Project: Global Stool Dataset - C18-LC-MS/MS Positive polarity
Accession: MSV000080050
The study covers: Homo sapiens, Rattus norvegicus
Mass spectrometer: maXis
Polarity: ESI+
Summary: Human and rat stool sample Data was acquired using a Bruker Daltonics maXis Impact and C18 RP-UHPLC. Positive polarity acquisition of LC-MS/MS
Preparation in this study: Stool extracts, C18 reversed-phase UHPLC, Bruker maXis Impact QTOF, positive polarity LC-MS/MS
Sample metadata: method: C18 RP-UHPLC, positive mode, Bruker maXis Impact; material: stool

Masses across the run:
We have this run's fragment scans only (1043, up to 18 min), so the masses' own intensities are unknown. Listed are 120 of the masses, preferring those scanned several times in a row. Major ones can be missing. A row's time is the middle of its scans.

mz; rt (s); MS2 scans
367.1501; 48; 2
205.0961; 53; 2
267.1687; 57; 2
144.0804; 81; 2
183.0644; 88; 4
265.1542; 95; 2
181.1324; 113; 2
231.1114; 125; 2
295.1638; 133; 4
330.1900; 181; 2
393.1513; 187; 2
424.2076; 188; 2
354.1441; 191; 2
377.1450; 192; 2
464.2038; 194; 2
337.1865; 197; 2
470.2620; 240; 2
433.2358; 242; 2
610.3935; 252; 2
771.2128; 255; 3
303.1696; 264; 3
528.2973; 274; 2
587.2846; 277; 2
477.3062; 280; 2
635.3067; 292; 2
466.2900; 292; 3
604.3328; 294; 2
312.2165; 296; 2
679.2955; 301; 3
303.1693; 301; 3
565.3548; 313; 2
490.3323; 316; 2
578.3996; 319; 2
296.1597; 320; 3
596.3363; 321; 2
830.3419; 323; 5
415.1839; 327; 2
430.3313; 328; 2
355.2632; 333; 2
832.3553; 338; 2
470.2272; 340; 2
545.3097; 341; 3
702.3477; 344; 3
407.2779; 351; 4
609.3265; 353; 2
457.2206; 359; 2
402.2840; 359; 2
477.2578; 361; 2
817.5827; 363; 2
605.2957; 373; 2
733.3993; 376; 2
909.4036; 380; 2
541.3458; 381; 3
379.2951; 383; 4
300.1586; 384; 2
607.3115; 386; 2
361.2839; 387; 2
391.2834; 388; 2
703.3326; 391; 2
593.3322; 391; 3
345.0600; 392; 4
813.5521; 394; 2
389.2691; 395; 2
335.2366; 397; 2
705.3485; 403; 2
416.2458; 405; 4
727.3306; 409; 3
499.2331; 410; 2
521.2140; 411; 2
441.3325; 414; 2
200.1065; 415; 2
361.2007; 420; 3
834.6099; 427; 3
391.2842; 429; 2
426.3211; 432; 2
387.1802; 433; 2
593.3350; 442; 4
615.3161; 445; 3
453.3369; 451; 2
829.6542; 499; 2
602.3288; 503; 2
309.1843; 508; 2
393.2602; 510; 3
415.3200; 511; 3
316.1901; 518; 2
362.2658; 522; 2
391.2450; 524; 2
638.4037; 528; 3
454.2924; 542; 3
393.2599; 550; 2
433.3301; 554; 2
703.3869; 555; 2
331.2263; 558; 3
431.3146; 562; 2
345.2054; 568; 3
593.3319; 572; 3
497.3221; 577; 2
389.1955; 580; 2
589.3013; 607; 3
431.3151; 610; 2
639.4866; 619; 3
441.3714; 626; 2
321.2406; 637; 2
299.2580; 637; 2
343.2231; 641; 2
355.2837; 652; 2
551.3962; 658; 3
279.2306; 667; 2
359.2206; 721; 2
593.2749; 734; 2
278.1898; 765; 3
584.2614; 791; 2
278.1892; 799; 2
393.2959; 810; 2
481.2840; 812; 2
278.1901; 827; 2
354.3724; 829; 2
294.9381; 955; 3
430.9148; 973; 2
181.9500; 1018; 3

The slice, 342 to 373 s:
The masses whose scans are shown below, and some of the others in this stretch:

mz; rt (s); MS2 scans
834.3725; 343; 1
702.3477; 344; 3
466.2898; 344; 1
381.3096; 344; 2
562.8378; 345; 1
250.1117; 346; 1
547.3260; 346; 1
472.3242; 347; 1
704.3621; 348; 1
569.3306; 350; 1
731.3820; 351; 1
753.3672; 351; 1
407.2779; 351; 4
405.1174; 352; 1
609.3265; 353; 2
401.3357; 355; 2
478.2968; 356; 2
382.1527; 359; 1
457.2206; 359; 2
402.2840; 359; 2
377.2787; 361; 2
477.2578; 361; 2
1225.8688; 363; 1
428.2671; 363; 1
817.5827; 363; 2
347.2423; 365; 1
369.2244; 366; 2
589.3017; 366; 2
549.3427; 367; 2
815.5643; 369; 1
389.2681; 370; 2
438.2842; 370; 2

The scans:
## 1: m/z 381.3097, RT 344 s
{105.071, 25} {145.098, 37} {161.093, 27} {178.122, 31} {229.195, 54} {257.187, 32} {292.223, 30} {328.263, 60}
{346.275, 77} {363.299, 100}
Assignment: Tentative composition C22H41N2O3+. Estimated probability 0.69.
Peak formulas, by exact mass: m/z 363.299 C22H39N2O2+ loss of H2O; m/z 346.275 C22H36NO2+ loss of H2O + NH3; m/z 328.263 C22H34NO+ loss of 2 H2O + NH3; m/z 178.122 C11H16NO+

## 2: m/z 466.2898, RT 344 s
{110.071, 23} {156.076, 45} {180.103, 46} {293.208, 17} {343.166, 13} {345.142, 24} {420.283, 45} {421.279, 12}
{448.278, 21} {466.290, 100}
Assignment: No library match. No formula scored well. Neutral losses: H2O to 448.278, CH2O2 to 420.283.

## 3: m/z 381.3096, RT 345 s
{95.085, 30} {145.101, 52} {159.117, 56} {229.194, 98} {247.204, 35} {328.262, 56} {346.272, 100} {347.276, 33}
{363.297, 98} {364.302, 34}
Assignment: Tentative composition C22H41N2O3+. A better scan would help confirm this. Estimated probability 0.74.
Peak formulas, by exact mass: m/z 363.297 C22H39N2O2+ loss of H2O; m/z 346.272 C22H36NO2+ loss of H2O + NH3; m/z 328.262 C22H34NO+ loss of 2 H2O + NH3; m/z 247.204 C17H27O+ loss of C5H14N2O2; m/z 159.117 C12H15+; m/z 145.101 C11H13+; m/z 95.085 C7H11+

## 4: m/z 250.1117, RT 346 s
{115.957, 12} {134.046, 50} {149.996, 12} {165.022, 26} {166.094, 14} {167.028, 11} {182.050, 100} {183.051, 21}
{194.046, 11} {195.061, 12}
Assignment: Ion C11H16N5S+, likely [M+H]+ of C11H15N5S; structure open. Estimated probability 0.74.
Peak formulas, by exact mass: m/z 182.050 C6H8N5S+ loss of C5H8; m/z 165.022 C6H5N4S+ loss of C5H11N; m/z 134.046 C5H4N5+ loss of C6H12S
Possible structures for C11H15N5S [M+H]+ (probability): N-(3-methylbut-2-enyl)-2-methylsulfanyl-7H-purin-6-amine, CSc1nc(NCC=C(C)C)c2[nH]cnc2n1: 39%; 2-methylsulfanyl-N-pent-1-enyl-7H-purin-6-amine, CCCC=CNc1nc(SC)nc2nc[nH]c12: 4%; N-(3-methylbut-3-enyl)-2-methylsulfanyl-7H-purin-6-amine, C=C(C)CCNc1nc(SC)nc2nc[nH]c12: 3%; not listed: 54%

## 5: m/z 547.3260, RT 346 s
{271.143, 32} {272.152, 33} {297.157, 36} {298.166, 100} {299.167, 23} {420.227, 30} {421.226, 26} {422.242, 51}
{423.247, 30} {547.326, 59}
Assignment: Tentative composition C32H43N4O4+. A better scan would help confirm this. Estimated probability 0.70.
Peak formulas, by exact mass: m/z 547.326 precursor; m/z 423.247 C25H33N3O3+•; m/z 422.242 C25H32N3O3+ loss of C7H11NO; m/z 421.226 C29H29N2O+; m/z 420.227 C25H30N3O3+ loss of C7H13NO; m/z 298.166 C18H22N2O2+•; m/z 297.157 C18H21N2O2+; m/z 272.152 C16H20N2O2+•; m/z 271.143 C16H19N2O2+

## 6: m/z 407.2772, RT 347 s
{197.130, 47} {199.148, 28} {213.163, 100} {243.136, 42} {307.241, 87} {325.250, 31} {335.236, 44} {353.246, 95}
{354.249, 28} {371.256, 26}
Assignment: [M+H]+, C24H38O5, CC(CCC(=O)O)C1CCC2C3C(O)CC4CC(O)CCC4(C)C3CC(=O)C12C, 3-alpha-7-beta-12-keto [level 2]. Compound class: Lipids and lipid-like molecules / Steroids and steroid derivatives.
Peak formulas, by exact mass: m/z 371.256 C24H35O3+ loss of 2 H2O; m/z 353.246 C24H33O2+ loss of 3 H2O; m/z 335.236 C24H31O+; m/z 325.250 C23H33O+; m/z 307.241 C23H31+; m/z 213.163 C16H21+ loss of C8H18O5; m/z 199.148 C15H19+; m/z 197.130 C15H17+

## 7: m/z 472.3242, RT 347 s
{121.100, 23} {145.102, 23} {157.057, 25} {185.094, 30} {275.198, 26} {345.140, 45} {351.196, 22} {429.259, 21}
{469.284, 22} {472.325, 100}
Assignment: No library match. No formula scored well. By mass alone: 121.100 C9H13+.

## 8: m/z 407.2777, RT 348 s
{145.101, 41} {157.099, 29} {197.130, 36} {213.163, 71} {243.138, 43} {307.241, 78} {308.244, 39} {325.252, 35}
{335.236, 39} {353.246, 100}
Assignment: Putatively 3-alpha-7-beta-12-keto (C24H38O5, [M+H]+): CC(CCC(=O)O)C1CCC2C3C(O)CC4CC(O)CCC4(C)C3CC(=O)C12C. Compound class: Lipids and lipid-like molecules / Steroids and steroid derivatives.
Peak formulas, by exact mass: m/z 353.246 C24H33O2+ loss of 3 H2O; m/z 335.236 C24H31O+; m/z 325.252 C23H33O+; m/z 307.241 C23H31+; m/z 213.163 C16H21+ loss of C8H18O5; m/z 197.130 C15H17+; m/z 145.101 C11H13+

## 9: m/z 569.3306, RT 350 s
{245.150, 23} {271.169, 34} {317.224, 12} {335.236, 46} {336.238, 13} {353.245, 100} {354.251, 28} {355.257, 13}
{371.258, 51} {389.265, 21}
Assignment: Ion C30H49O10+, likely [M+H]+ of C30H48O10; structure open. Some main peaks are unassigned, so the spectrum may be mixed.

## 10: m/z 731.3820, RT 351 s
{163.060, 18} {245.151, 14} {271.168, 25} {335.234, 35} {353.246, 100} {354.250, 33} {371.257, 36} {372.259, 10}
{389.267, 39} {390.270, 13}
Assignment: Ion C36H59O15+, likely [M+H]+ of C36H58O15; structure open. Estimated probability 0.81. Class: Steroids and steroid derivatives.
Peak formulas, by exact mass: m/z 389.267 C24H37O4+; m/z 371.257 C24H35O3+; m/z 353.246 C24H33O2+; m/z 335.234 C24H31O+; m/z 271.168 C18H23O2+; m/z 245.151 C16H21O2+; m/z 163.060 C6H11O5+
Possible structures for C36H58O15 [M+H]+ (probability): CC(CCC(=O)O)C1CCC2C3C(O)CC4CC(OC5OC(CO)C(OC6OC(CO)C(O)C(O)C6O)C(O)C5O)CCC4(C)C3CC(=O)C12C (in silico): 7%; CC(CCC(=O)OC1OC(COC2OC(CO)C(O)C(O)C2O)C(O)C(O)C1O)C1CCC2C3C(=O)CC4CC(O)CCC4(C)C3CC(O)C12C (in silico): 4%; not listed: 89%

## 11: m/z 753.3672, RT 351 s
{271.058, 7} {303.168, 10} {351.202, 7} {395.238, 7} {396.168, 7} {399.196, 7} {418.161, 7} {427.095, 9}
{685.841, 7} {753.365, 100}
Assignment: Elutes with scan 10, and the two masses fit one molecule, C36H58O15, as [M+H]+ there and [M+Na]+ here. That would make the ion C36H58NaO15+.
Peak formulas, by exact mass: m/z 753.365 precursor; m/z 351.202 C16H31O8+

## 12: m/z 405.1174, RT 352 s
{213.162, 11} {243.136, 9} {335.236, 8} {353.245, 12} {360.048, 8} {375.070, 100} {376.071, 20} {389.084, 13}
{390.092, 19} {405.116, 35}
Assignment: Ion C20H21O9+, likely [M+H]+ of C20H20O9; structure open. Estimated probability 0.92. Class: Flavonoids.
Peak formulas, by exact mass: m/z 405.116 precursor; m/z 390.092 C19H18O9+•; m/z 389.084 C19H17O9+ loss of CH4; m/z 375.070 C18H15O9+ loss of C2H6; m/z 243.136 C16H19O2+ loss of C4H2O7

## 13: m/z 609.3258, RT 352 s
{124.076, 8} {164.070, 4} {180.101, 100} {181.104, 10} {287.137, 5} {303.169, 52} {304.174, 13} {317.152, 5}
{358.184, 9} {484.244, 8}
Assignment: Ion C33H45N4O7+, likely [M+H]+ of C33H44N4O7; structure open. Estimated probability 0.84. Class: Tetrapyrroles and derivatives.
Peak formulas, by exact mass: m/z 358.184 C17H28NO7+; m/z 317.152 C22H21O2+; m/z 303.169 C17H23N2O3+; m/z 287.137 C16H19N2O3+; m/z 180.101 C10H14NO2+; m/z 124.076 C7H10NO+

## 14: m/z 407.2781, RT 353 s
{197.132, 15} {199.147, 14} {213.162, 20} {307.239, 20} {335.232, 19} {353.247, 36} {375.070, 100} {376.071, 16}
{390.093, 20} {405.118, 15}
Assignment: Ion formula C24H39O5+; adduct and structure open. Some main peaks are unassigned, so the spectrum may be mixed.

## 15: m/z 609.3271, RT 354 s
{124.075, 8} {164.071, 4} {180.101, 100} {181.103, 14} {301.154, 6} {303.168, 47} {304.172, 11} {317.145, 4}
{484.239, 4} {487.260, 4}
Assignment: Ion C33H45N4O7+, likely [M+H]+ of C33H44N4O7; structure open. Estimated probability 0.84. Class: Tetrapyrroles and derivatives.
Peak formulas, by exact mass: m/z 303.168 C17H23N2O3+; m/z 301.154 C17H21N2O3+; m/z 180.101 C10H14NO2+; m/z 124.075 C7H10NO+

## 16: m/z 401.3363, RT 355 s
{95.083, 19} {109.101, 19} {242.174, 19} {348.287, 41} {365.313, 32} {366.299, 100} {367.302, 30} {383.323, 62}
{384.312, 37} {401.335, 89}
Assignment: Ion C22H45N2O4+, likely [M+H]+ of C22H44N2O4; structure open. Estimated probability 0.92.
Peak formulas, by exact mass: m/z 401.335 precursor; m/z 384.312 C22H42NO4+ loss of NH3; m/z 383.323 C22H43N2O3+ loss of H2O; m/z 366.299 C22H40NO3+ loss of H2O + NH3; m/z 365.313 C22H41N2O2+ loss of 2 H2O; m/z 348.287 C22H38NO2+ loss of 2 H2O + NH3; m/z 242.174 C13H24NO3+ loss of C9H21NO; m/z 109.101 C8H13+

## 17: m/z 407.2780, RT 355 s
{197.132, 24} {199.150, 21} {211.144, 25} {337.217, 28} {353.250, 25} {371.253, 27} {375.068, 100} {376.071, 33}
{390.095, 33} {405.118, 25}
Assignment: Ion formula C24H39O5+; adduct and structure open. Some main peaks are unassigned, so the spectrum may be mixed.

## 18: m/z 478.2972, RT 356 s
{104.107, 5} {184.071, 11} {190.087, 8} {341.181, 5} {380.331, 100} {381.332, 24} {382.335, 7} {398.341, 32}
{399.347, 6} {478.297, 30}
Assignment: Tentative composition C27H44NO4S+. Estimated probability 0.55.
Peak formulas, by exact mass: m/z 478.297 precursor; m/z 398.341 C27H44NO+ loss of SO3; m/z 380.331 C27H42N+ loss of H2O4S; m/z 104.107 C5H14NO+

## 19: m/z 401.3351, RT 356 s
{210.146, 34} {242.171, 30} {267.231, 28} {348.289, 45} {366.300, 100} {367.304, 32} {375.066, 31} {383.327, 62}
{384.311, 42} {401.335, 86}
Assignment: Ion formula C22H45N2O4+; adduct and structure open. A better scan would help confirm this.

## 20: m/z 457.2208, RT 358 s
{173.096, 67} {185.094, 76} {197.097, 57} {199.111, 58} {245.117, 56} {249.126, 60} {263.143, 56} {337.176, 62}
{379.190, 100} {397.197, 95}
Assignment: Tentative composition C26H33O7+. Estimated probability 0.55.
Peak formulas, by exact mass: m/z 397.197 C24H29O5+ loss of C2H4O2; m/z 379.190 C24H27O4+ loss of C2H6O3; m/z 337.176 C22H25O3+ loss of C4H8O4; m/z 263.143 C19H19O+ loss of C7H14O6; m/z 249.126 C18H17O+; m/z 245.117 C15H17O3+; m/z 199.111 C14H15O+; m/z 185.094 C13H13O+; m/z 173.096 C12H13O+
Possible structures for C26H32O7 [M+H]+ (probability): Berkeleydione, C=C1C2(C)CC3C(C)=C4CC(=O)OC(C)(C)C4=CCC3(C)C1(C(=O)OC)C(=O)C(C)(O)C2=O: 18%; not listed: 82%

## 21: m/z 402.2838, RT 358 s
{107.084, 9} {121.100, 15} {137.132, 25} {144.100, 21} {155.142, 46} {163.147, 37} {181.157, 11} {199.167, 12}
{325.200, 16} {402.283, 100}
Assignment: Ion formula C21H40NO6+; adduct and structure open. Estimated probability 0.96.
Peak formulas, by exact mass: m/z 402.283 precursor; m/z 325.200 C18H29O5+; m/z 181.157 C12H21O+; m/z 163.147 C12H19+; m/z 155.142 C10H19O+; m/z 137.132 C10H17+; m/z 121.100 C9H13+

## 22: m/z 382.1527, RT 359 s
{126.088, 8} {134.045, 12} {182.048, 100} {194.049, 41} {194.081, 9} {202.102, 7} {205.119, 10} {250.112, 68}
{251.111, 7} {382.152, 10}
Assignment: Tentatively CSc1nc(NCC=C(C)C)c2ncn(C3OC(CO)C(O)C3O)c2n1 (C16H23N5O4S, [M+H]+). Estimated probability 0.61. Class: Purine nucleosides.
Peak formulas, by exact mass: m/z 382.152 precursor; m/z 250.112 C11H16N5S+ loss of C5H8O4; m/z 194.081 C10H12NO3+ loss of C6H12N4OS; m/z 194.049 C7H8N5S+ loss of C9H16O4
Possible structures for C16H23N5O4S [M+H]+ (probability): CSc1nc(NCC=C(C)C)c2ncn(C3OC(CO)C(O)C3O)c2n1: 61%; not listed: 39%

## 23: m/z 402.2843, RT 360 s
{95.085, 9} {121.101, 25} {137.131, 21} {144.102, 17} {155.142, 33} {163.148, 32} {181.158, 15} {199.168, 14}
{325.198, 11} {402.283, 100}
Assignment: Ion C21H40NO6+, likely [M+H]+ of C21H39NO6; structure open. Estimated probability 0.85.
Peak formulas, by exact mass: m/z 402.283 precursor; m/z 325.198 C18H29O5+; m/z 199.168 C12H23O2+; m/z 181.158 C12H21O+; m/z 163.148 C12H19+; m/z 155.142 C10H19O+; m/z 144.102 C7H14NO2+; m/z 137.131 C10H17+; m/z 121.101 C9H13+; m/z 95.085 C7H11+

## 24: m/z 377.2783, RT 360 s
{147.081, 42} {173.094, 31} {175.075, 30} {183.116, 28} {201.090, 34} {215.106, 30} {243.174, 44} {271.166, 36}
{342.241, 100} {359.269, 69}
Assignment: Tentative composition C22H37N2O3+. A better scan would help confirm this. Estimated probability 0.73.
Peak formulas, by exact mass: m/z 359.269 C22H35N2O2+ loss of H2O; m/z 342.241 C22H32NO2+ loss of H2O + NH3; m/z 243.174 C17H23O+ loss of C5H14N2O2; m/z 201.090 C13H13O2+; m/z 183.116 C14H15+; m/z 175.075 C11H11O2+; m/z 173.094 C12H13O+; m/z 147.081 C10H11O+

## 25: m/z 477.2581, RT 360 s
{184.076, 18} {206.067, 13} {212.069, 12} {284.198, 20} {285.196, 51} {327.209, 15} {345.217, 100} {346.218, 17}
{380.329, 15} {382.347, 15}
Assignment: Tentative composition C25H37N2O7+. Estimated probability 0.53.
Peak formulas, by exact mass: m/z 345.217 C20H29N2O3+ loss of C5H8O4; m/z 327.209 C13H31N2O7+ loss of C12H6; m/z 285.196 C18H25N2O+ loss of C7H12O6; m/z 284.198 C19H26NO+ loss of C6H11NO6; m/z 212.069 C13H10NO2+; m/z 206.067 C10H10N2O3+•; m/z 184.076 C12H10NO+

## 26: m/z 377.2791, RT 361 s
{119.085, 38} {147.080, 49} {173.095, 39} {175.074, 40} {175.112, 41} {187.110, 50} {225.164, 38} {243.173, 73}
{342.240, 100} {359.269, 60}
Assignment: Tentative composition C22H37N2O3+. Estimated probability 0.85.
Peak formulas, by exact mass: m/z 359.269 C22H35N2O2+ loss of H2O; m/z 342.240 C22H32NO2+ loss of H2O + NH3; m/z 243.173 C17H23O+ loss of C5H14N2O2; m/z 187.110 C13H15O+ loss of C9H22N2O2; m/z 175.074 C11H11O2+; m/z 173.095 C12H13O+; m/z 147.080 C10H11O+; m/z 119.085 C9H11+

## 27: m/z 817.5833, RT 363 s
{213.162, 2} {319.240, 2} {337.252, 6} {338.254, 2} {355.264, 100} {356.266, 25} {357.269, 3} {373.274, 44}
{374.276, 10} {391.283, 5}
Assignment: Ion formula C48H81O10+; adduct and structure open.

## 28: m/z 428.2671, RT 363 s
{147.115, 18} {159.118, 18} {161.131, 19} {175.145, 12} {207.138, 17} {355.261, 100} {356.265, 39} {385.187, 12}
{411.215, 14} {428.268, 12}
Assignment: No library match. No formula scored well. By mass alone: 161.131 C12H17+.

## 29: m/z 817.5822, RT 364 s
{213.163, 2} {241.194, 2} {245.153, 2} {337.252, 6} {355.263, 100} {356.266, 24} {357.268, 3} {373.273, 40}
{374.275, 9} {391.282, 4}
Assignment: Ion formula C48H81O10+; adduct and structure open. Estimated probability 1.00.
Peak formulas, by exact mass: m/z 391.282 C24H39O4+; m/z 373.273 C24H37O3+; m/z 355.263 C24H35O2+; m/z 337.252 C24H33O+

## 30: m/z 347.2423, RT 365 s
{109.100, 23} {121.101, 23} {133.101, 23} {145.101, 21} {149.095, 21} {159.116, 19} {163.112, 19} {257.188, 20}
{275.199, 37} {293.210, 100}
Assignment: Ion C18H35O6+, likely [M+H]+ of C18H34O6; structure open. Estimated probability 0.95.
Peak formulas, by exact mass: m/z 293.210 C18H29O3+ loss of 3 H2O; m/z 275.199 C18H27O2+; m/z 257.188 C18H25O+; m/z 159.116 C12H15+; m/z 149.095 C10H13O+; m/z 145.101 C11H13+; m/z 133.101 C10H13+; m/z 121.101 C9H13+; m/z 109.100 C8H13+
Possible structures for C18H34O6 [M+H]+ (probability): Phloionic acid, O=C(O)CCCCCCCC(O)C(O)CCCCCCCC(=O)O: 37%; 13-(2,3-dihydroxycyclopentyl)-6,7-dihydroxytridecanoic acid, O=C(O)CCCCC(O)C(O)CCCCCCC1CCC(O)C1O: 5%; not listed: 58%

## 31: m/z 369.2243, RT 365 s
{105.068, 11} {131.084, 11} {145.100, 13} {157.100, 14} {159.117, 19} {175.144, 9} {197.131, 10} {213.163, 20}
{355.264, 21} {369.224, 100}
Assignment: Appears at about the same time as scan 30, and the two masses fit one molecule, C18H34O6, as [M+H]+ there and [M+Na]+ here. That would make the ion C18H34NaO6+.
Peak formulas, by exact mass: m/z 369.224 precursor; m/z 213.163 C16H21+; m/z 197.131 C15H17+; m/z 159.117 C12H15+; m/z 157.100 C12H13+; m/z 145.100 C11H13+; m/z 131.084 C10H11+

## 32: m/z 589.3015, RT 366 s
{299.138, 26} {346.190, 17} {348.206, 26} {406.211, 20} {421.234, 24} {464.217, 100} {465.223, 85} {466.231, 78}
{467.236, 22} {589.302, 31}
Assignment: Ion C33H41N4O6+, likely [M+H]+ of C33H40N4O6; structure open. Estimated probability 0.87. Class: Tetrapyrroles and derivatives.
Peak formulas, by exact mass: m/z 589.302 precursor; m/z 466.231 C26H32N3O5+ loss of C7H9NO; m/z 465.223 C28H33O6+ loss of C5H8N4; m/z 406.211 C24H28N3O3+ loss of C9H13NO3; m/z 348.206 C22H26N3O+; m/z 346.190 C22H24N3O+; m/z 299.138 C17H19N2O3+
Possible structures for C33H40N4O6 [M+H]+ (probability): CC=C1C(=CC2=NC(=Cc3[nH]c(CC4NC(=O)C(CC)=C4C)c(C)c3CCC(=O)O)C(CCC(=O)O)=C2C)NC(=O)C1C (in silico): 13%; not listed: 87%

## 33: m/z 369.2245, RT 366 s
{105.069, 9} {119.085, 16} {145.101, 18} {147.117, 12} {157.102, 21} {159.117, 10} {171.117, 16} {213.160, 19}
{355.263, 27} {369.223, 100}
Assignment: Elutes with scan 30, and together they fit one molecule, C18H34O6, as [M+H]+ there and [M+Na]+ here. The ion is then C18H34NaO6+.

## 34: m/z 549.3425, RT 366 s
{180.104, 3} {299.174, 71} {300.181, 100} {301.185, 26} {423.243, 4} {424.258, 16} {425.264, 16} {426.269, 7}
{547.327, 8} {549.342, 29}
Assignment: Ion C32H45N4O4+, likely [M+H]+ of C32H44N4O4; structure open. Estimated probability 0.81. Class: Tetrapyrroles and derivatives. A better scan would help confirm this.
Peak formulas, by exact mass: m/z 549.342 precursor; m/z 425.264 C27H37O4+ loss of C5H8N4; m/z 424.258 C25H34N3O3+ loss of C7H11NO; m/z 300.181 C18H24N2O2+•; m/z 299.174 C18H23N2O2+

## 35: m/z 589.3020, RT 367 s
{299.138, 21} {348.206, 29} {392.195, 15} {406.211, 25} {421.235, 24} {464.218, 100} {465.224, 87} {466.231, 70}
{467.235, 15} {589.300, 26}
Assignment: Ion C33H41N4O6+, likely [M+H]+ of C33H40N4O6; structure open. Estimated probability 0.87. Class: Tetrapyrroles and derivatives.
Peak formulas, by exact mass: m/z 589.300 precursor; m/z 466.231 C26H32N3O5+ loss of C7H9NO; m/z 465.224 C28H33O6+ loss of C5H8N4; m/z 406.211 C24H28N3O3+ loss of C9H13NO3; m/z 392.195 C23H26N3O3+ loss of C10H15NO3; m/z 348.206 C22H26N3O+; m/z 299.138 C17H19N2O3+
Possible structures for C33H40N4O6 [M+H]+ (probability): CC=C1C(=CC2=NC(=Cc3[nH]c(CC4NC(=O)C(CC)=C4C)c(C)c3CCC(=O)O)C(CCC(=O)O)=C2C)NC(=O)C1C (in silico): 13%; not listed: 87%

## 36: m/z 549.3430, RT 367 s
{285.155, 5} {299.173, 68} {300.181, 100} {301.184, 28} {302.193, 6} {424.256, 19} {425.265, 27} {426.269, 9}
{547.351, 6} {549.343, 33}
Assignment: Ion C32H45N4O4+, likely [M+H]+ of C32H44N4O4; structure open. Estimated probability 0.88. Class: Tetrapyrroles and derivatives. A better scan would help confirm this.
Peak formulas, by exact mass: m/z 549.343 precursor; m/z 425.265 C27H37O4+ loss of C5H8N4; m/z 424.256 C25H34N3O3+ loss of C7H11NO; m/z 300.181 C18H24N2O2+•; m/z 299.173 C18H23N2O2+; m/z 285.155 C12H21N4O4+

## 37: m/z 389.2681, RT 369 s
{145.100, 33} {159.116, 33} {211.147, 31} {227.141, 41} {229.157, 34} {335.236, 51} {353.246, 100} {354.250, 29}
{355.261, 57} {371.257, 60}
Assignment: Ion formula C24H37O4+; adduct and structure open. Estimated probability 1.00. Class: Steroids and steroid derivatives.
Peak formulas, by exact mass: m/z 371.257 C24H35O3+ loss of H2O; m/z 353.246 C24H33O2+ loss of 2 H2O; m/z 335.236 C24H31O+ loss of 3 H2O; m/z 229.157 C16H21O+ loss of C8H16O3; m/z 227.141 C16H19O+ loss of C8H18O3; m/z 211.147 C16H19+ loss of C8H18O4; m/z 159.116 C12H15+; m/z 145.100 C11H13+

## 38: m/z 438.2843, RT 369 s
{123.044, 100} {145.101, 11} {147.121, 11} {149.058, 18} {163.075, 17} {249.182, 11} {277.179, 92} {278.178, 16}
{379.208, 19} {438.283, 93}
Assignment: Tentative composition C24H40NO6+. Estimated probability 0.57.
Peak formulas, by exact mass: m/z 438.283 precursor; m/z 379.208 C21H31O6+ loss of C3H9N; m/z 277.179 C17H25O3+ loss of C7H15NO3; m/z 163.075 C10H11O2+; m/z 145.101 C11H13+; m/z 123.044 C7H7O2+

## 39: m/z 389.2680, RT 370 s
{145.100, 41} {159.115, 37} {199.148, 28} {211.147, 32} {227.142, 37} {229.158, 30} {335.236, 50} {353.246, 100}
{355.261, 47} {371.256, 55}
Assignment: Ion formula C24H37O4+; adduct and structure open. Estimated probability 1.00. Class: Steroids and steroid derivatives.
Peak formulas, by exact mass: m/z 371.256 C24H35O3+ loss of H2O; m/z 353.246 C24H33O2+ loss of 2 H2O; m/z 335.236 C24H31O+ loss of 3 H2O; m/z 229.158 C16H21O+ loss of C8H16O3; m/z 227.142 C16H19O+ loss of C8H18O3; m/z 211.147 C16H19+ loss of C8H18O4; m/z 199.148 C15H19+ loss of C9H18O4; m/z 159.115 C12H15+; m/z 145.100 C11H13+

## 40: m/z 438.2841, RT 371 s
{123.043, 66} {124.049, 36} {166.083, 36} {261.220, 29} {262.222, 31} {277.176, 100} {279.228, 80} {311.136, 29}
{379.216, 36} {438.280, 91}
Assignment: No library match. No formula scored well. By mass alone: 124.049 C5H6N3O+.

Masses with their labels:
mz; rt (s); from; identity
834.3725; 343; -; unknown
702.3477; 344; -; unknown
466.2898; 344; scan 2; unknown
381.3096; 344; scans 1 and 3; tentatively C22H41N2O3+
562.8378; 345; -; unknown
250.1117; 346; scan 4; probably C11H15N5S [M+H]+
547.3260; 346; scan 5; tentatively C32H43N4O4+
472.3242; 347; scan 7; unknown
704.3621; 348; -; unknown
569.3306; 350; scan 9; probably C30H48O10 [M+H]+ (the spectrum may be mixed)
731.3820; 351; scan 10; probably C36H58O15 [M+H]+
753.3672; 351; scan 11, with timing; probably [M+Na]+ of the molecule that gives 731.3820 (C36H58O15)
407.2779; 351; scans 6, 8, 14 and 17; putatively 3-alpha-7-beta-12-keto, C24H38O5 [M+H]+
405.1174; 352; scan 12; probably C20H20O9 [M+H]+
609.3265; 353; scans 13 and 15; probably C33H44N4O7 [M+H]+
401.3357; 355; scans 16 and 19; probably C22H44N2O4 [M+H]+
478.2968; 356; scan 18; tentatively C27H44NO4S+
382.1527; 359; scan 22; tentatively CSc1nc(NCC=C(C)C)c2ncn(C3OC(CO)C(O)C3O)c2n1, C16H23N5O4S [M+H]+
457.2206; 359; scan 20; tentatively C26H33O7+
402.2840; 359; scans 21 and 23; probably C21H39NO6 [M+H]+
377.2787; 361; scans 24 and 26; tentatively C22H37N2O3+
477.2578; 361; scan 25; tentatively C25H37N2O7+
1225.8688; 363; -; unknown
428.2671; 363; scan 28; unknown
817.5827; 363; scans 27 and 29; probably C48H81O10+
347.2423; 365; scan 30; probably C18H34O6 [M+H]+
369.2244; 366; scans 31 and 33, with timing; probably [M+Na]+ of the molecule that gives 347.2423 (C18H34O6)
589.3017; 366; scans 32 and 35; probably C33H40N4O6 [M+H]+
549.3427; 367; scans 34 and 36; probably C32H44N4O4 [M+H]+
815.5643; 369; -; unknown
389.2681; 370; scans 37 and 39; C24H37O4+
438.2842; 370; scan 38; tentatively C24H40NO6+

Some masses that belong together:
- At 351 s, 2 masses probably come from one molecule, C36H58O15: 731.3820 [M+H]+ and 753.3672 [M+Na]+.
- At 365 s, 2 masses probably come from one molecule, C18H34O6: 347.2423 [M+H]+ and 369.2244 [M+Na]+.